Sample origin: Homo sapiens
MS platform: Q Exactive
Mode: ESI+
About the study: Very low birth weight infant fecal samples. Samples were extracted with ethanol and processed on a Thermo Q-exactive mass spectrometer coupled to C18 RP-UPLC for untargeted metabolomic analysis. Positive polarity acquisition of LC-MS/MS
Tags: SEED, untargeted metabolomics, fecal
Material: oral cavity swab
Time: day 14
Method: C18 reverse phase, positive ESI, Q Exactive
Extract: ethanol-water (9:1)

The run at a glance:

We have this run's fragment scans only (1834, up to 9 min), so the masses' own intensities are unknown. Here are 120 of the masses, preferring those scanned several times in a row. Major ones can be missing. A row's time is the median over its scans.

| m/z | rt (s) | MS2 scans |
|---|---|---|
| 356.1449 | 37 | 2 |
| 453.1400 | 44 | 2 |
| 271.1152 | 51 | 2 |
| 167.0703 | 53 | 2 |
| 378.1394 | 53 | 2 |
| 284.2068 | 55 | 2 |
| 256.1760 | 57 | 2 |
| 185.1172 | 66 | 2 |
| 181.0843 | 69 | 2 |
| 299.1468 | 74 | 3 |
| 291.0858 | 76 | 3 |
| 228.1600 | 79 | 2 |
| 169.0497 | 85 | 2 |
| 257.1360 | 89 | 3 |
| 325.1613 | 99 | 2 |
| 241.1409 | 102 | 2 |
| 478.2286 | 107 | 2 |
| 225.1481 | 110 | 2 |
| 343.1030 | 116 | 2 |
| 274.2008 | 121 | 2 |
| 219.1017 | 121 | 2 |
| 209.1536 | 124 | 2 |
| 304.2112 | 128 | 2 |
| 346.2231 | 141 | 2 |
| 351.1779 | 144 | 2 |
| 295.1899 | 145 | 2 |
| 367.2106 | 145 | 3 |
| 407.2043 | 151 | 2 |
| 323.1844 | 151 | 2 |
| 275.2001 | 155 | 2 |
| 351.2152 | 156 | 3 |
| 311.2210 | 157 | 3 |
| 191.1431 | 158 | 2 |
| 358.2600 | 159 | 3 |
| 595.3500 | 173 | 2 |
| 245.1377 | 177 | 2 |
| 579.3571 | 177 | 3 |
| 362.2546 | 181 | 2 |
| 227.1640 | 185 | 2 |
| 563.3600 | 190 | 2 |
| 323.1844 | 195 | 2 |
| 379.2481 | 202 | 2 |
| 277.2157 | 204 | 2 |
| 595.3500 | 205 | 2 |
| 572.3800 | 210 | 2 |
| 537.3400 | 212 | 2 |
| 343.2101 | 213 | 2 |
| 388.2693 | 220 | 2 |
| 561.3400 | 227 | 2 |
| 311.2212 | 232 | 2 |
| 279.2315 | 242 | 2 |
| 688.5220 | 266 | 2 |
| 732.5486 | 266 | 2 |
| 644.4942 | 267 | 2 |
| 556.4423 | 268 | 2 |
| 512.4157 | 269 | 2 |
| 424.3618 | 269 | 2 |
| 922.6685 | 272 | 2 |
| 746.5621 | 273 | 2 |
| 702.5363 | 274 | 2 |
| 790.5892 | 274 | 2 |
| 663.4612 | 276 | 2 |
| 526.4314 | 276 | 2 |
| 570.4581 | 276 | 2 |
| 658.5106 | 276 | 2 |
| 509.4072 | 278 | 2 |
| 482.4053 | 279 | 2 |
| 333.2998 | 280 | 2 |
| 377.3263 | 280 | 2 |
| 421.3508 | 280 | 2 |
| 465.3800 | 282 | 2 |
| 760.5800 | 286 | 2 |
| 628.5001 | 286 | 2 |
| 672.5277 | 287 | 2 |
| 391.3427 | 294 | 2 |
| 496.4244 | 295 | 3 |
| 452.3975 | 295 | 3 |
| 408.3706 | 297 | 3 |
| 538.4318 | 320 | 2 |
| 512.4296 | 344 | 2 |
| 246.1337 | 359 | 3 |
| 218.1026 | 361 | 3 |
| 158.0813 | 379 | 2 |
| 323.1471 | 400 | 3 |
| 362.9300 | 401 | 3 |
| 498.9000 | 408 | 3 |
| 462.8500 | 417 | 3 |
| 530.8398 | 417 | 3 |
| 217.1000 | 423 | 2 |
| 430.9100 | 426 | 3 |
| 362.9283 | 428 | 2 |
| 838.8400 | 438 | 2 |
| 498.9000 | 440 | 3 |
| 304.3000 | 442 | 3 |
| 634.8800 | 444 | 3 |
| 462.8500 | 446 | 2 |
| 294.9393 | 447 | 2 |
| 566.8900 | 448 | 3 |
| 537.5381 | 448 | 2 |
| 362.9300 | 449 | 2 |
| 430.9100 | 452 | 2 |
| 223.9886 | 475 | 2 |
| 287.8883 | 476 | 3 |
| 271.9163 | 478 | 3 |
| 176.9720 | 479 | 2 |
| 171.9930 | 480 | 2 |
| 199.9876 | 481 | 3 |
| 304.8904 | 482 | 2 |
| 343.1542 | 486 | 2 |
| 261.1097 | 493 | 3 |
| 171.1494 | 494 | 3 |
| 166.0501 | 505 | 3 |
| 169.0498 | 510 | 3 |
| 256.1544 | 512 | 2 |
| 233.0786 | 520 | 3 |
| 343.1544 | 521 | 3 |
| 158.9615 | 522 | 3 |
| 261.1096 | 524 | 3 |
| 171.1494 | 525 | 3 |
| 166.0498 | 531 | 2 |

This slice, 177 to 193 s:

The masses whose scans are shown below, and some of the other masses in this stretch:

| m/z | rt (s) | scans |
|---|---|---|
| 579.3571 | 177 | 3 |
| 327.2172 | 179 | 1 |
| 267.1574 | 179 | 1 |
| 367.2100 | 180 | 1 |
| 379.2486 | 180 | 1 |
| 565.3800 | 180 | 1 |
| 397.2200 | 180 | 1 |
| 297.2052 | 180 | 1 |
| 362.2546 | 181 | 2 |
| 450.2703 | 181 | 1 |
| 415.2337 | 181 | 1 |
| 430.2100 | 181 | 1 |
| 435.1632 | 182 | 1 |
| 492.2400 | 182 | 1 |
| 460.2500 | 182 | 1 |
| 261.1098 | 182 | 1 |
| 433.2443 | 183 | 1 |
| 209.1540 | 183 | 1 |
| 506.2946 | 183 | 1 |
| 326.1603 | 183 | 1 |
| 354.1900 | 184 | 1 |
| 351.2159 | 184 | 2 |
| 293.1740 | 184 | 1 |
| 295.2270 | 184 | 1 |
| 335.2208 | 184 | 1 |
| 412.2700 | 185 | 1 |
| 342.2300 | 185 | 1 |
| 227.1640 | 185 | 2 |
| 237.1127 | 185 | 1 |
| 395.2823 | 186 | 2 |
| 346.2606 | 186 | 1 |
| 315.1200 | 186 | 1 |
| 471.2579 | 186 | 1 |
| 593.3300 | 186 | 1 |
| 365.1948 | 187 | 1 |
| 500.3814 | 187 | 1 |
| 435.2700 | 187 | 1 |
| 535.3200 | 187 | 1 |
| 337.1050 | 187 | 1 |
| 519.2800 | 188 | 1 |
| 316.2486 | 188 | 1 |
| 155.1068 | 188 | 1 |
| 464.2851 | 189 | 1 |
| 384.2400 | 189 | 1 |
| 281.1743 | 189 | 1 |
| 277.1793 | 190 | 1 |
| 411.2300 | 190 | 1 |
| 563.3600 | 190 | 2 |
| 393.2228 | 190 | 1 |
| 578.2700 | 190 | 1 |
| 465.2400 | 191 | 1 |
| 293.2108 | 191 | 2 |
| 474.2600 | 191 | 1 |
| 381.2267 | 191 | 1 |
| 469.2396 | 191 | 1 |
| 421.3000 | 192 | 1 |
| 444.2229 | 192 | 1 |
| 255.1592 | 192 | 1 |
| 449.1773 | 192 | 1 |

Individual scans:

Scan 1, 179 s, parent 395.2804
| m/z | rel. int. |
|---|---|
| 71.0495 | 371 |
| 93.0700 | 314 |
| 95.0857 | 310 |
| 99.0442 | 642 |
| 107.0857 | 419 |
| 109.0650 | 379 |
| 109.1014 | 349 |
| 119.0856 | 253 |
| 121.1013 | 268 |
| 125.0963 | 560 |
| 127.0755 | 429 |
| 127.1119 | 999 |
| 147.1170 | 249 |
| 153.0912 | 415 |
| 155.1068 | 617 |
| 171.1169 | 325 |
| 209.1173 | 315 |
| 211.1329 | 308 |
Likely formula C23H38O5 ([M+H]+, ion C23H39O5+). Estimated probability 0.88.
Peaks: 211.1329 = C12H19O3+ | 209.1173 = C12H17O3+ | 171.1169 = C13H15+ | 155.1068 = C9H15O2+ | 153.0912 = C9H13O2+ | 147.1170 = C11H15+ | 127.1119 = C8H15O+ | 127.0755 = C7H11O2+ | 125.0963 = C8H13O+ | 121.1013 = C9H13+ | 119.0856 = C9H11+ | 109.1014 = C8H13+ | 109.0650 = C7H9O+ | 107.0857 = C8H11+ | 99.0442 = C5H7O2+ | 95.0857 = C7H11+ | 93.0700 = C7H9+ | 71.0495 = C4H7O+

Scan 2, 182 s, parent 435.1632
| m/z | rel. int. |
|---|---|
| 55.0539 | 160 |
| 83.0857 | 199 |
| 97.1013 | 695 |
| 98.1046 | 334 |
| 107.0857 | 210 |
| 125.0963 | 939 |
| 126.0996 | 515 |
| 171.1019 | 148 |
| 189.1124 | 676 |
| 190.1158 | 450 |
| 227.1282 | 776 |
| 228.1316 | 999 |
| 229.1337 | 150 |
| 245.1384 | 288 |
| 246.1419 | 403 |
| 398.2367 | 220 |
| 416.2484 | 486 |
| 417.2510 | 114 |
Best ion formula, uncertain: C20H28NaO9+. Another ion of the same compound would help confirm this. Estimated probability 0.53.
Peaks: 245.1384 = C12H21O5+ | 227.1282 = C12H19O4+ | 189.1124 = C9H17O4+ | 171.1019 = C9H15O3+ | 125.0963 = C8H13O+ | 107.0857 = C8H11+ | 97.1013 = C7H13+ | 83.0857 = C6H11+ | 55.0539 = C4H7+

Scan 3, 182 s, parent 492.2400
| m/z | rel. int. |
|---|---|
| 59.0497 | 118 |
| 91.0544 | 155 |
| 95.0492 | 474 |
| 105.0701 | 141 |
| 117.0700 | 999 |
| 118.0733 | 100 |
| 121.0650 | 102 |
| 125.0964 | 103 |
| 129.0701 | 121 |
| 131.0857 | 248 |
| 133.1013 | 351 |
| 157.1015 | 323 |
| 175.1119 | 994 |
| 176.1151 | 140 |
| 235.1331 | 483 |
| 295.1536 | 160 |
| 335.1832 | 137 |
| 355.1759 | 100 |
Fragments with one fitting formula: 157.1015 C12H13+, 133.1013 C10H13+, 131.0857 C10H11+, 129.0701 C10H9+, 125.0964 C8H13O+, 121.0650 C8H9O+, 117.0700 C9H9+, 105.0701 C8H9+, 95.0492 C6H7O+, 91.0544 C7H7+, 59.0497 C3H7O+.

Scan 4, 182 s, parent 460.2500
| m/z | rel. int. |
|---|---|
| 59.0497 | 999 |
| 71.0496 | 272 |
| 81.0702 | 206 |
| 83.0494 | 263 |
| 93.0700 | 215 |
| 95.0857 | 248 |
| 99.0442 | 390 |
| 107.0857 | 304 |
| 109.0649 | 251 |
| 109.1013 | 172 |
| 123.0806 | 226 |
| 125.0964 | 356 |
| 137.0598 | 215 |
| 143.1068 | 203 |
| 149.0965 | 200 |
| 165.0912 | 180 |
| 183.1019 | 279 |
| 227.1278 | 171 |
Fragments with one fitting formula: 149.0965 C10H13O+, 143.1068 C8H15O2+, 125.0964 C8H13O+, 123.0806 C8H11O+, 109.1013 C8H13+, 109.0649 C7H9O+, 107.0857 C8H11+, 99.0442 C5H7O2+, 95.0857 C7H11+, 93.0700 C7H9+, 83.0494 C5H7O+, 81.0702 C6H9+, 71.0496 C4H7O+, 59.0497 C3H7O+. Formula candidates: C29H34NO4+ 0.18.

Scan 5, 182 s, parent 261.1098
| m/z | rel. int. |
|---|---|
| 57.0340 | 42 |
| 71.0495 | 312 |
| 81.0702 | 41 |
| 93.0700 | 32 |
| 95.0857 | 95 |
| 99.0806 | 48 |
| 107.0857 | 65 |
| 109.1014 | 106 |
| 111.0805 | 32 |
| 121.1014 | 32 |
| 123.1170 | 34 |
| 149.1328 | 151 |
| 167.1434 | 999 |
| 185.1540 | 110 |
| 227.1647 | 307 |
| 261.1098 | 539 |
The ion is C13H18NaO4+. Another ion of the same compound would help confirm this. Some main peaks are unassigned, so the spectrum may be mixed.

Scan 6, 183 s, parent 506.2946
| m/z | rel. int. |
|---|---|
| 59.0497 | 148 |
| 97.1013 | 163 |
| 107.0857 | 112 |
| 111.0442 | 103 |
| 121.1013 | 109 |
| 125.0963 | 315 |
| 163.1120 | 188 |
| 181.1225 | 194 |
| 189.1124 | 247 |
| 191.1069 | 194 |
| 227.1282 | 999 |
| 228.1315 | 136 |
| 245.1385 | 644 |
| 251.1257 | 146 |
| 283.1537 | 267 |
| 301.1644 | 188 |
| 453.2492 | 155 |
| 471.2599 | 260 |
Best ion formula, uncertain: C24H44NO10+. Estimated probability 0.88.
Peaks: 471.2599 = C24H39O9+ | 453.2492 = C24H37O8+ | 301.1644 = C15H25O6+ | 283.1537 = C15H23O5+ | 245.1385 = C12H21O5+ | 227.1282 = C12H19O4+ | 191.1069 = C12H15O2+ | 189.1124 = C9H17O4+ | 181.1225 = C11H17O2+ | 163.1120 = C11H15O+ | 125.0963 = C8H13O+ | 121.1013 = C9H13+ | 111.0442 = C6H7O2+ | 107.0857 = C8H11+ | 97.1013 = C7H13+ | 59.0497 = C3H7O+

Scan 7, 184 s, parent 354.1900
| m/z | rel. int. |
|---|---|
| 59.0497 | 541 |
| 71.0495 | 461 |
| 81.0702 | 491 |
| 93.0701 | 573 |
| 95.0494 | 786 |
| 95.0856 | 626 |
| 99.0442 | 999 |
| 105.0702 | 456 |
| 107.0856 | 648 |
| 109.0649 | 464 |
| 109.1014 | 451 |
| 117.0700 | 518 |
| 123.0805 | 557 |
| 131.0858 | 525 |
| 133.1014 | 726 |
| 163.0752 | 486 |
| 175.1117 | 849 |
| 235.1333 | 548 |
Best ion formula, uncertain: C16H29NNaO6+. Another ion of the same compound would help confirm this. Estimated probability 0.72.
Peaks: 235.1333 = C14H19O3+ | 175.1117 = C12H15O+ | 163.0752 = C10H11O2+ | 133.1014 = C10H13+ | 131.0858 = C10H11+ | 123.0805 = C8H11O+ | 117.0700 = C9H9+ | 109.1014 = C8H13+ | 109.0649 = C7H9O+ | 107.0856 = C8H11+ | 105.0702 = C8H9+ | 99.0442 = C5H7O2+ | 95.0856 = C7H11+ | 95.0494 = C6H7O+ | 93.0701 = C7H9+ | 81.0702 = C6H9+ | 71.0495 = C4H7O+ | 59.0497 = C3H7O+

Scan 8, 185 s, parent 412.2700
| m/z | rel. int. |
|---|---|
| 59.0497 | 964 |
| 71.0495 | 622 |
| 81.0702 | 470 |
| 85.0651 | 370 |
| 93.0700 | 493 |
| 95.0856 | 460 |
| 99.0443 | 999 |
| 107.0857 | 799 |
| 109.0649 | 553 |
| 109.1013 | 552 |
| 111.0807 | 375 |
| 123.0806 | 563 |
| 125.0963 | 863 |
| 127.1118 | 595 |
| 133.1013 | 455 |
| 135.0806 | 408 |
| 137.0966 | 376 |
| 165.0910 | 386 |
Best ion formula, uncertain: C22H38NO6+. Another ion of the same compound would help confirm this. Estimated probability 0.71.
Peaks: 165.0910 = C10H13O2+ | 137.0966 = C9H13O+ | 135.0806 = C9H11O+ | 133.1013 = C10H13+ | 127.1118 = C8H15O+ | 125.0963 = C8H13O+ | 123.0806 = C8H11O+ | 111.0807 = C7H11O+ | 109.1013 = C8H13+ | 109.0649 = C7H9O+ | 107.0857 = C8H11+ | 99.0443 = C5H7O2+ | 95.0856 = C7H11+ | 93.0700 = C7H9+ | 85.0651 = C5H9O+ | 81.0702 = C6H9+ | 71.0495 = C4H7O+ | 59.0497 = C3H7O+

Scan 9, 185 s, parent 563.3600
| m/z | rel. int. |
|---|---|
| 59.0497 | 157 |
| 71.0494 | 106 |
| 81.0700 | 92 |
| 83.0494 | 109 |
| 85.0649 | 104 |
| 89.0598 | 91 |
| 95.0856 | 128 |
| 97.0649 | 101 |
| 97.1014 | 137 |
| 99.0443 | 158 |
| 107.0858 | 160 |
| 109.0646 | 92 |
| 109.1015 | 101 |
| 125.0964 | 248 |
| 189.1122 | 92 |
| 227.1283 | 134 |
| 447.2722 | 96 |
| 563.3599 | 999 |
Fragments with one fitting formula: 125.0964 C8H13O+, 109.1015 C8H13+, 107.0858 C8H11+, 99.0443 C5H7O2+, 97.1014 C7H13+, 97.0649 C6H9O+, 95.0856 C7H11+, 89.0598 C4H9O2+, 85.0649 C5H9O+, 83.0494 C5H7O+, 81.0700 C6H9+, 71.0494 C4H7O+, 59.0497 C3H7O+. Formula candidates: C32H51O8+ 0.30.

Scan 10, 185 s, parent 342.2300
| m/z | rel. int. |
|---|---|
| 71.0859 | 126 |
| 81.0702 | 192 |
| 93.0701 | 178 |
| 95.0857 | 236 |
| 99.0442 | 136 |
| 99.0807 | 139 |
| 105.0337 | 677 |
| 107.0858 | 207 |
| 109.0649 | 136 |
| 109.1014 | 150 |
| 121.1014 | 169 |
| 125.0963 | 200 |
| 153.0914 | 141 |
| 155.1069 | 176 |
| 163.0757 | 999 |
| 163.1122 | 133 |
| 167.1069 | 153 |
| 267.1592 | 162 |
Fragments with one fitting formula: 163.1122 C11H15O+, 125.0963 C8H13O+, 121.1014 C9H13+, 109.1014 C8H13+, 109.0649 C7H9O+, 107.0858 C8H11+, 99.0807 C6H11O+, 99.0442 C5H7O2+, 95.0857 C7H11+, 93.0701 C7H9+, 81.0702 C6H9+, 71.0859 C5H11+.

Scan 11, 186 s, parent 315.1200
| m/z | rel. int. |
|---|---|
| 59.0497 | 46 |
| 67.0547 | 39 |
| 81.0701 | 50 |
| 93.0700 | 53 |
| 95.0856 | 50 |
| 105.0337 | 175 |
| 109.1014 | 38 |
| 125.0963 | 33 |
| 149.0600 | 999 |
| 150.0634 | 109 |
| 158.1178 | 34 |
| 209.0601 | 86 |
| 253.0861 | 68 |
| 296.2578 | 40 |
Fragments with one fitting formula: 95.0856 C7H11+, 93.0700 C7H9+, 81.0701 C6H9+.

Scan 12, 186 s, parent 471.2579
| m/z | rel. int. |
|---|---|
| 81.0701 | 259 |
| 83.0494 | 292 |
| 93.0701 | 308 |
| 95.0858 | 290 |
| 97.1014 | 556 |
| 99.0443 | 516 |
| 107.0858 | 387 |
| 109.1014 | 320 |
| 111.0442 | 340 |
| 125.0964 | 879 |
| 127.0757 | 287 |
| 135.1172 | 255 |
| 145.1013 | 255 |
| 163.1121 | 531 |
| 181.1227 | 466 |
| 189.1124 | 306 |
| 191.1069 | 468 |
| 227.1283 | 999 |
Best ion formula, uncertain: C24H39O9+. Estimated probability 0.88.
Peaks: 227.1283 = C12H19O4+ | 191.1069 = C12H15O2+ | 189.1124 = C9H17O4+ | 181.1227 = C11H17O2+ | 163.1121 = C11H15O+ | 145.1013 = C11H13+ | 135.1172 = C10H15+ | 127.0757 = C7H11O2+ | 125.0964 = C8H13O+ | 111.0442 = C6H7O2+ | 109.1014 = C8H13+ | 107.0858 = C8H11+ | 99.0443 = C5H7O2+ | 97.1014 = C7H13+ | 95.0858 = C7H11+ | 93.0701 = C7H9+ | 83.0494 = C5H7O+ | 81.0701 = C6H9+

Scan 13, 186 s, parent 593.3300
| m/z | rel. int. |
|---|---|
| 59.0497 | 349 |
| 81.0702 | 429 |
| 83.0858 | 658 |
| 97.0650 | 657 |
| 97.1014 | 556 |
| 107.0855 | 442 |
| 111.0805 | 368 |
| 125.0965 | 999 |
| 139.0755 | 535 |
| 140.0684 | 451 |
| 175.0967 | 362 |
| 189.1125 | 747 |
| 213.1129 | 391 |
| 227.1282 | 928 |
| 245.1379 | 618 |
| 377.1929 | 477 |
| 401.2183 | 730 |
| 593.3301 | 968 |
Fragments with one fitting formula: 125.0965 C8H13O+, 107.0855 C8H11+, 97.1014 C7H13+, 97.0650 C6H9O+, 83.0858 C6H11+, 81.0702 C6H9+, 59.0497 C3H7O+. Formula candidates: C30H50NaO10+ 0.14.

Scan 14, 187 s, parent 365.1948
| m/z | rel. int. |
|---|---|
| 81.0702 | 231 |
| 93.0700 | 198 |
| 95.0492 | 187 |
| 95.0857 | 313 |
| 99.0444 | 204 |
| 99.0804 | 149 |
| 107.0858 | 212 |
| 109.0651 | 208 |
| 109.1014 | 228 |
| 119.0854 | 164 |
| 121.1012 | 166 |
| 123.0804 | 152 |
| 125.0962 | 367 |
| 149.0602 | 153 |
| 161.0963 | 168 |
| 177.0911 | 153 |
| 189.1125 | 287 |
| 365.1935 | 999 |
Likely formula C18H30O6 ([M+Na]+, ion C18H30NaO6+). This scan alone may not settle the call. Estimated probability 0.82.
Peaks: 365.1935 = C18H30NaO6+ (precursor) | 189.1125 = C9H17O4+ | 177.0911 = C11H13O2+ | 161.0963 = C11H13O+ | 149.0602 = C9H9O2+ | 125.0962 = C8H13O+ | 123.0804 = C8H11O+ | 121.1012 = C9H13+ | 119.0854 = C9H11+ | 109.1014 = C8H13+ | 109.0651 = C7H9O+ | 107.0858 = C8H11+ | 99.0804 = C6H11O+ | 99.0444 = C5H7O2+ | 95.0857 = C7H11+ | 95.0492 = C6H7O+ | 93.0700 = C7H9+ | 81.0702 = C6H9+

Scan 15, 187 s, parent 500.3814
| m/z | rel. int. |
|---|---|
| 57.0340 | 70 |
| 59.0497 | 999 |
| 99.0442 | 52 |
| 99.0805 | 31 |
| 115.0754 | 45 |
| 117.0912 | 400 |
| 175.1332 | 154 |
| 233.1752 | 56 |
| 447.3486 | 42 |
Likely PPG (8), CC(O)COC(C)COC(C)COC(C)COC(C)COC(C)COC(C)COC(C)CO (C24H50O9, [M+NH4]+). Estimated probability 0.70. Class: Organooxygen compounds.
Peaks: 233.1752 = C12H25O4+ | 175.1332 = C9H19O3+ | 117.0912 = C6H13O2+ | 115.0754 = C6H11O2+ | 99.0442 = C5H7O2+ | 59.0497 = C3H7O+ | 57.0340 = C3H5O+
Structure candidates for C24H50O9 [M+NH4]+, most likely first: 70% PPG (8), CC(O)COC(C)COC(C)COC(C)COC(C)COC(C)COC(C)COC(C)CO | 6% CC(O)COC(C)COC(C)COC(C)COCC(C)OCC(C)OCC(C)OCC(C)O | 24% none of these

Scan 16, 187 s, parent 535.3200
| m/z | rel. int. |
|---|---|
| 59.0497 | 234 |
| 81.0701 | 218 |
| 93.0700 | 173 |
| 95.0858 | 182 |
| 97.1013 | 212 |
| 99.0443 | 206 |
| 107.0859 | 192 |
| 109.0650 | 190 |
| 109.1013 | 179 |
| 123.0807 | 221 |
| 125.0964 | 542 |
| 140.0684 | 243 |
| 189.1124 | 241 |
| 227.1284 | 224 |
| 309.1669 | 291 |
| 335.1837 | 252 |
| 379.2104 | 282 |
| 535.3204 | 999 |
Best ion formula, uncertain: C29H47N2O5S+. Another ion of the same compound would help confirm this. Estimated probability 0.64.
Peaks: 535.3204 = C29H47N2O5S+ (precursor) | 227.1284 = C12H19O4+ | 189.1124 = C9H17O4+ | 125.0964 = C8H13O+ | 123.0807 = C8H11O+ | 109.1013 = C8H13+ | 109.0650 = C7H9O+ | 107.0859 = C8H11+ | 99.0443 = C5H7O2+ | 97.1013 = C7H13+ | 95.0858 = C7H11+ | 93.0700 = C7H9+ | 81.0701 = C6H9+ | 59.0497 = C3H7O+

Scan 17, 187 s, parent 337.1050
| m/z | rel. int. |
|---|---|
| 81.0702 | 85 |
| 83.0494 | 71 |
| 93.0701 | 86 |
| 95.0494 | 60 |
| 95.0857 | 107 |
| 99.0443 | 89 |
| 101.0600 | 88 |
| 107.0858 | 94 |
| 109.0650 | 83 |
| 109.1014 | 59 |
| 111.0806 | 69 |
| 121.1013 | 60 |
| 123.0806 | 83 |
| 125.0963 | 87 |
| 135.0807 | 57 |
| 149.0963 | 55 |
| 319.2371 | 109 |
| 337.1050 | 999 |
Best ion formula, uncertain: C15H22KO6+. Estimated probability 0.68.
Peaks: 337.1050 = C15H22KO6+ (precursor) | 149.0963 = C10H13O+ | 135.0807 = C9H11O+ | 125.0963 = C8H13O+ | 123.0806 = C8H11O+ | 121.1013 = C9H13+ | 111.0806 = C7H11O+ | 109.1014 = C8H13+ | 109.0650 = C7H9O+ | 107.0858 = C8H11+ | 101.0600 = C5H9O2+ | 99.0443 = C5H7O2+ | 95.0857 = C7H11+ | 95.0494 = C6H7O+ | 93.0701 = C7H9+ | 83.0494 = C5H7O+ | 81.0702 = C6H9+

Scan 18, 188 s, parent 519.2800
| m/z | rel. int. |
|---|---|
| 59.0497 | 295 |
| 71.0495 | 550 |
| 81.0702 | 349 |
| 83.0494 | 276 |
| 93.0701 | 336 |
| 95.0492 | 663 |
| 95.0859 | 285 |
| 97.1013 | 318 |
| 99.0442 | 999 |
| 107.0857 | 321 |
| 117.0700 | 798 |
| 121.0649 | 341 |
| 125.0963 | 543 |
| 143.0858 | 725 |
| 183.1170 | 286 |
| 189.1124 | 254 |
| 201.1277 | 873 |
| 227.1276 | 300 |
Formula candidates: C25H43O11+ 0.84. Assuming C25H43O11+: assigned product ions: 227.1276 C12H19O4+, 201.1277 C14H17O+, 189.1124 C9H17O4+, 183.1170 C14H15+, 143.0858 C11H11+, 125.0963 C8H13O+, 121.0649 C8H9O+, 117.0700 C9H9+, 107.0857 C8H11+, 99.0442 C5H7O2+, 97.1013 C7H13+, 95.0859 C7H11+, 95.0492 C6H7O+, 93.0701 C7H9+, 83.0494 C5H7O+, 81.0702 C6H9+, 71.0495 C4H7O+, 59.0497 C3H7O+.

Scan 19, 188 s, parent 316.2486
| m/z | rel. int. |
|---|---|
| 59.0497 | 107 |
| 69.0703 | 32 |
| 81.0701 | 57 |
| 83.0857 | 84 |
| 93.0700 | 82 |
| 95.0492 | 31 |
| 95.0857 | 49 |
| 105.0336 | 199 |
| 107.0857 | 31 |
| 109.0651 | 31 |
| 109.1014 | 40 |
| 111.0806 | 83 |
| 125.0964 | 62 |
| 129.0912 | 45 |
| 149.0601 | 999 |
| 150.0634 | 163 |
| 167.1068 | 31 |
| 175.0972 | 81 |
The ion is C17H34NO4+. This scan alone may not settle the call. Estimated probability 0.98.
Peaks: 175.0972 = C8H15O4+ | 149.0601 = C9H9O2+ | 129.0912 = C7H13O2+ | 125.0964 = C8H13O+ | 111.0806 = C7H11O+ | 109.1014 = C8H13+ | 105.0336 = C7H5O+ | 95.0857 = C7H11+ | 93.0700 = C7H9+ | 83.0857 = C6H11+ | 81.0701 = C6H9+ | 59.0497 = C3H7O+

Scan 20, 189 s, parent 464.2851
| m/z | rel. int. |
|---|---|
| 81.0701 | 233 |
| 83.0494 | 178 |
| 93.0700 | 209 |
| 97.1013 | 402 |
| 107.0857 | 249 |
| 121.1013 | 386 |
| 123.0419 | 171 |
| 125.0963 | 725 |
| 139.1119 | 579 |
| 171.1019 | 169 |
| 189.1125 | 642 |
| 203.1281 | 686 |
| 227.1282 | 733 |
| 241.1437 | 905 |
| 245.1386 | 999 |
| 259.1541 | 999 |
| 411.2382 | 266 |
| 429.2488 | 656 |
Best ion formula, uncertain: C22H42NO9+.
Peaks: 429.2488 = C22H37O8+ | 411.2382 = C22H35O7+ | 259.1541 = C13H23O5+ | 245.1386 = C12H21O5+ | 241.1437 = C13H21O4+ | 227.1282 = C12H19O4+ | 203.1281 = C10H19O4+ | 189.1125 = C9H17O4+ | 171.1019 = C9H15O3+ | 139.1119 = C9H15O+ | 125.0963 = C8H13O+ | 121.1013 = C9H13+ | 107.0857 = C8H11+ | 97.1013 = C7H13+ | 93.0700 = C7H9+ | 83.0494 = C5H7O+ | 81.0701 = C6H9+

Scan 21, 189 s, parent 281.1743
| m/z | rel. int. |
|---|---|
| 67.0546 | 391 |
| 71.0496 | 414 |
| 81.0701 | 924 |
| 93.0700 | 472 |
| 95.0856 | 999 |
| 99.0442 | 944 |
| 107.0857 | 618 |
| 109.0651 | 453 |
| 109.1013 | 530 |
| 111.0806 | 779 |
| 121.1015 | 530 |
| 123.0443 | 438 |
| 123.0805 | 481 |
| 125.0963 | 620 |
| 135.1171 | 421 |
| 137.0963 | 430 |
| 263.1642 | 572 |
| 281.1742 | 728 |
The ion is C16H25O4+. This scan alone may not settle the call. Estimated probability 0.98.
Peaks: 281.1742 = C16H25O4+ (precursor) | 263.1642 = C16H23O3+ | 137.0963 = C9H13O+ | 135.1171 = C10H15+ | 125.0963 = C8H13O+ | 123.0805 = C8H11O+ | 123.0443 = C7H7O2+ | 121.1015 = C9H13+ | 111.0806 = C7H11O+ | 109.1013 = C8H13+ | 109.0651 = C7H9O+ | 107.0857 = C8H11+ | 99.0442 = C5H7O2+ | 95.0856 = C7H11+ | 93.0700 = C7H9+ | 81.0701 = C6H9+ | 71.0496 = C4H7O+ | 67.0546 = C5H7+

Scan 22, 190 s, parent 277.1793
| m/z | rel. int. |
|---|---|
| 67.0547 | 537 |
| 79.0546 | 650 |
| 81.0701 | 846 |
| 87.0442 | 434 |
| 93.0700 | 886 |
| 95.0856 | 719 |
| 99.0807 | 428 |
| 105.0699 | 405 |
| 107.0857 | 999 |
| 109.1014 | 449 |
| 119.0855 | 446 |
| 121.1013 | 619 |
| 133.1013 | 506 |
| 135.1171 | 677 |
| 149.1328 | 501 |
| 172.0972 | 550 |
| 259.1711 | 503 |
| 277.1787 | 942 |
Best ion formula, uncertain: C15H26NaO3+. Estimated probability 0.72.
Peaks: 277.1787 = C15H26NaO3+ (precursor) | 149.1328 = C11H17+ | 135.1171 = C10H15+ | 133.1013 = C10H13+ | 121.1013 = C9H13+ | 119.0855 = C9H11+ | 109.1014 = C8H13+ | 107.0857 = C8H11+ | 105.0699 = C8H9+ | 99.0807 = C6H11O+ | 95.0856 = C7H11+ | 93.0700 = C7H9+ | 87.0442 = C4H7O2+ | 81.0701 = C6H9+ | 79.0546 = C6H7+ | 67.0547 = C5H7+

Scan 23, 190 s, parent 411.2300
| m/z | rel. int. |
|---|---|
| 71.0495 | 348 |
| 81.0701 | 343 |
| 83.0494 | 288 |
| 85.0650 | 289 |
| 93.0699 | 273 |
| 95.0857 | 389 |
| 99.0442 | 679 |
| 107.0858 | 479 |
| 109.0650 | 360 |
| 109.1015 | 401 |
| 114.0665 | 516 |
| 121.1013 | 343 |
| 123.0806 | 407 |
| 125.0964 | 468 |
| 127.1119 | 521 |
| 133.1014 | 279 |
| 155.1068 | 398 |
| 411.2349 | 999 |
Fragments with one fitting formula: 155.1068 C9H15O2+, 133.1014 C10H13+, 127.1119 C8H15O+, 125.0964 C8H13O+, 123.0806 C8H11O+, 121.1013 C9H13+, 109.1015 C8H13+, 109.0650 C7H9O+, 107.0858 C8H11+, 99.0442 C5H7O2+, 95.0857 C7H11+, 93.0699 C7H9+, 85.0650 C5H9O+, 83.0494 C5H7O+, 81.0701 C6H9+, 71.0495 C4H7O+.

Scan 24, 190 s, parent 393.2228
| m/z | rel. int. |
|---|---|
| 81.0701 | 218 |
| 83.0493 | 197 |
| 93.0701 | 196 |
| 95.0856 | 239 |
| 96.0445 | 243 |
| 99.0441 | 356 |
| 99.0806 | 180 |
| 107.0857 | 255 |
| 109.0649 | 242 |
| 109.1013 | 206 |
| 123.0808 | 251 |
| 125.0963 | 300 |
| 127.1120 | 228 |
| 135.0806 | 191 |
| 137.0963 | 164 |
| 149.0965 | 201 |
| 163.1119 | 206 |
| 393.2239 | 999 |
Best ion formula, uncertain: C20H34NaO6+. This scan alone may not settle the call. Estimated probability 0.71.
Peaks: 393.2239 = C20H34NaO6+ (precursor) | 163.1119 = C11H15O+ | 149.0965 = C10H13O+ | 137.0963 = C9H13O+ | 135.0806 = C9H11O+ | 127.1120 = C8H15O+ | 125.0963 = C8H13O+ | 123.0808 = C8H11O+ | 109.1013 = C8H13+ | 109.0649 = C7H9O+ | 107.0857 = C8H11+ | 99.0806 = C6H11O+ | 99.0441 = C5H7O2+ | 95.0856 = C7H11+ | 93.0701 = C7H9+ | 83.0493 = C5H7O+ | 81.0701 = C6H9+

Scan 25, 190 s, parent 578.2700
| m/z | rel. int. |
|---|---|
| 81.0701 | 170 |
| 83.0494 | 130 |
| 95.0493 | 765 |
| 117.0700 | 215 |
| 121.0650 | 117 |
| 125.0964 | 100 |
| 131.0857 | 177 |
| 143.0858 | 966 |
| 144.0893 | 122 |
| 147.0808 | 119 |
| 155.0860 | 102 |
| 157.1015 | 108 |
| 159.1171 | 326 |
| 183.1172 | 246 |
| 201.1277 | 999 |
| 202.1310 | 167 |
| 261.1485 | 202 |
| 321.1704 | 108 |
Fragments with one fitting formula: 159.1171 C12H15+, 157.1015 C12H13+, 155.0860 C12H11+, 143.0858 C11H11+, 131.0857 C10H11+, 125.0964 C8H13O+, 121.0650 C8H9O+, 117.0700 C9H9+, 95.0493 C6H7O+, 83.0494 C5H7O+, 81.0701 C6H9+.

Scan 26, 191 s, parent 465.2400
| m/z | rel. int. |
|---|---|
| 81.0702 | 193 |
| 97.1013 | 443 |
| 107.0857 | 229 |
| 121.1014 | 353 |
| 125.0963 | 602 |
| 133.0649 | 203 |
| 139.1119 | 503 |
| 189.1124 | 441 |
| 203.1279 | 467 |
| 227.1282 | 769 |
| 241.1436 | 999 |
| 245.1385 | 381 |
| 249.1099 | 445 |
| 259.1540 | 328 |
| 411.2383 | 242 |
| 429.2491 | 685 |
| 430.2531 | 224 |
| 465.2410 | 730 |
Fragments with one fitting formula: 139.1119 C9H15O+, 125.0963 C8H13O+, 121.1014 C9H13+, 107.0857 C8H11+, 97.1013 C7H13+, 81.0702 C6H9+.

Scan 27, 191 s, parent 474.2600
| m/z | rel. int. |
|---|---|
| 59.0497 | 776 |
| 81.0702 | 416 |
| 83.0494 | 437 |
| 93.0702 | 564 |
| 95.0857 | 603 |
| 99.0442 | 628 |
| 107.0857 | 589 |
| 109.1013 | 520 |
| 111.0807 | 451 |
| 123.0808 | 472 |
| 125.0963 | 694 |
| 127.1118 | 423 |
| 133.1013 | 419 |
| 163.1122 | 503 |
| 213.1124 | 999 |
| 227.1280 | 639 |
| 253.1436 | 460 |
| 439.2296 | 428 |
Fragments with one fitting formula: 163.1122 C11H15O+, 133.1013 C10H13+, 125.0963 C8H13O+, 123.0808 C8H11O+, 111.0807 C7H11O+, 109.1013 C8H13+, 107.0857 C8H11+, 99.0442 C5H7O2+, 95.0857 C7H11+, 93.0702 C7H9+, 83.0494 C5H7O+, 81.0702 C6H9+, 59.0497 C3H7O+. Formula candidates: C25H36N3O6+ 0.28; C23H41NO7P+ 0.19.

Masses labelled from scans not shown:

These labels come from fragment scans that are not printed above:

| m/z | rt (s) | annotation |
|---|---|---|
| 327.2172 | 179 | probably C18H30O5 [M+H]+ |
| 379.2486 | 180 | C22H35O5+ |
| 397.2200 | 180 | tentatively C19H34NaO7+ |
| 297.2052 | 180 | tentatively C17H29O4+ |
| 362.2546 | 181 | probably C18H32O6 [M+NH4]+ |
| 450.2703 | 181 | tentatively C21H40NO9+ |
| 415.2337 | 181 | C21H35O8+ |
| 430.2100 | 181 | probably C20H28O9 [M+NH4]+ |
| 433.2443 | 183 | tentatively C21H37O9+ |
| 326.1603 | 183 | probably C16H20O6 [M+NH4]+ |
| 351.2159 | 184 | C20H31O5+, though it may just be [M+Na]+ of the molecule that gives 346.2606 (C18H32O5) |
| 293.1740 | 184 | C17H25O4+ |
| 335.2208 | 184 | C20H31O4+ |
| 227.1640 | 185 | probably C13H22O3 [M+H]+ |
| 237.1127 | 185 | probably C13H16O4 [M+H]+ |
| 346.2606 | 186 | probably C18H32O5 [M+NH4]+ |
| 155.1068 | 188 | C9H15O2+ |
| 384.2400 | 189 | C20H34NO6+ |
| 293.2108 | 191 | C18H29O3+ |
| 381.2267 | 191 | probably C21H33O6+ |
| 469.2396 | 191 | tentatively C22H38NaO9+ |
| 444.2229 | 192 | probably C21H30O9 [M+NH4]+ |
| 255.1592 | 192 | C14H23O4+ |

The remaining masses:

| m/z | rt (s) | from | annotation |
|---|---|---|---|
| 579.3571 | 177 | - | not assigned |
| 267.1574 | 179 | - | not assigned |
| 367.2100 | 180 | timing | probably [M+Na]+ of the molecule that gives 362.2546 (C18H32O6) |
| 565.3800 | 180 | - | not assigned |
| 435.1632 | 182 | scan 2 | tentatively C20H28NaO9+ |
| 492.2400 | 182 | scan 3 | not assigned |
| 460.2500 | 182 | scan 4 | not assigned |
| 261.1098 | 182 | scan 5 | probably C13H18NaO4+ (the spectrum may be mixed) |
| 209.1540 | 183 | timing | probably [M+H-H2O]+ of the molecule that gives 227.1640 (C13H22O3) |
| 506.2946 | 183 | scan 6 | tentatively C24H44NO10+ |
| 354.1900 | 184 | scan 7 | tentatively C16H29NNaO6+ |
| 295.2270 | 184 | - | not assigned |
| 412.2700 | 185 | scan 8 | tentatively C22H38NO6+ |
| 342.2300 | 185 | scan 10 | not assigned |
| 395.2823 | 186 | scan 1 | probably C23H38O5 [M+H]+ |
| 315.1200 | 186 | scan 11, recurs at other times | not assigned (perhaps background, or a peak's tail) |
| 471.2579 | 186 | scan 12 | tentatively C24H39O9+ |
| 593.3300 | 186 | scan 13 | not assigned |
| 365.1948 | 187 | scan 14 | probably C18H30O6 [M+Na]+ |
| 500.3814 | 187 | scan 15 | likely PPG (8), C24H50O9 [M+NH4]+, usually a lab contaminant |
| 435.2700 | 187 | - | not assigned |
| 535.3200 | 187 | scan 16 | tentatively C29H47N2O5S+ |
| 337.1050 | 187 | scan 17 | tentatively C15H22KO6+ |
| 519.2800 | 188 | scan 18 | not assigned |
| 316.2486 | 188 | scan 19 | probably C17H34NO4+ |
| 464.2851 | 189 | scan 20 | tentatively C22H42NO9+ |
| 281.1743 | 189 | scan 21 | probably C16H25O4+ |
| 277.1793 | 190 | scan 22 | tentatively C15H26NaO3+ |
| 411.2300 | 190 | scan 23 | not assigned |
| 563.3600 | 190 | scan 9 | not assigned |
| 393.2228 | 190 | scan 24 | tentatively C20H34NaO6+ |
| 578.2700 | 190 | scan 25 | not assigned |
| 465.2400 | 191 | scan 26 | not assigned |
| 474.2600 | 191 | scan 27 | not assigned |
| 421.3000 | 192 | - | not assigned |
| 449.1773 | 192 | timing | probably [M+Na]+ of the molecule that gives 444.2229 (C21H30O9) |

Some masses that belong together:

- At 181 s, 2 masses probably come from one molecule, C18H32O6: 362.2546 [M+NH4]+ and 367.2100 [M+Na]+.
- At 185 s, 2 masses probably come from one molecule, C13H22O3: 227.1640 [M+H]+ and 209.1540 [M+H-H2O]+.
- At 192 s, 2 masses probably come from one molecule, C21H30O9: 444.2229 [M+NH4]+ and 449.1773 [M+Na]+.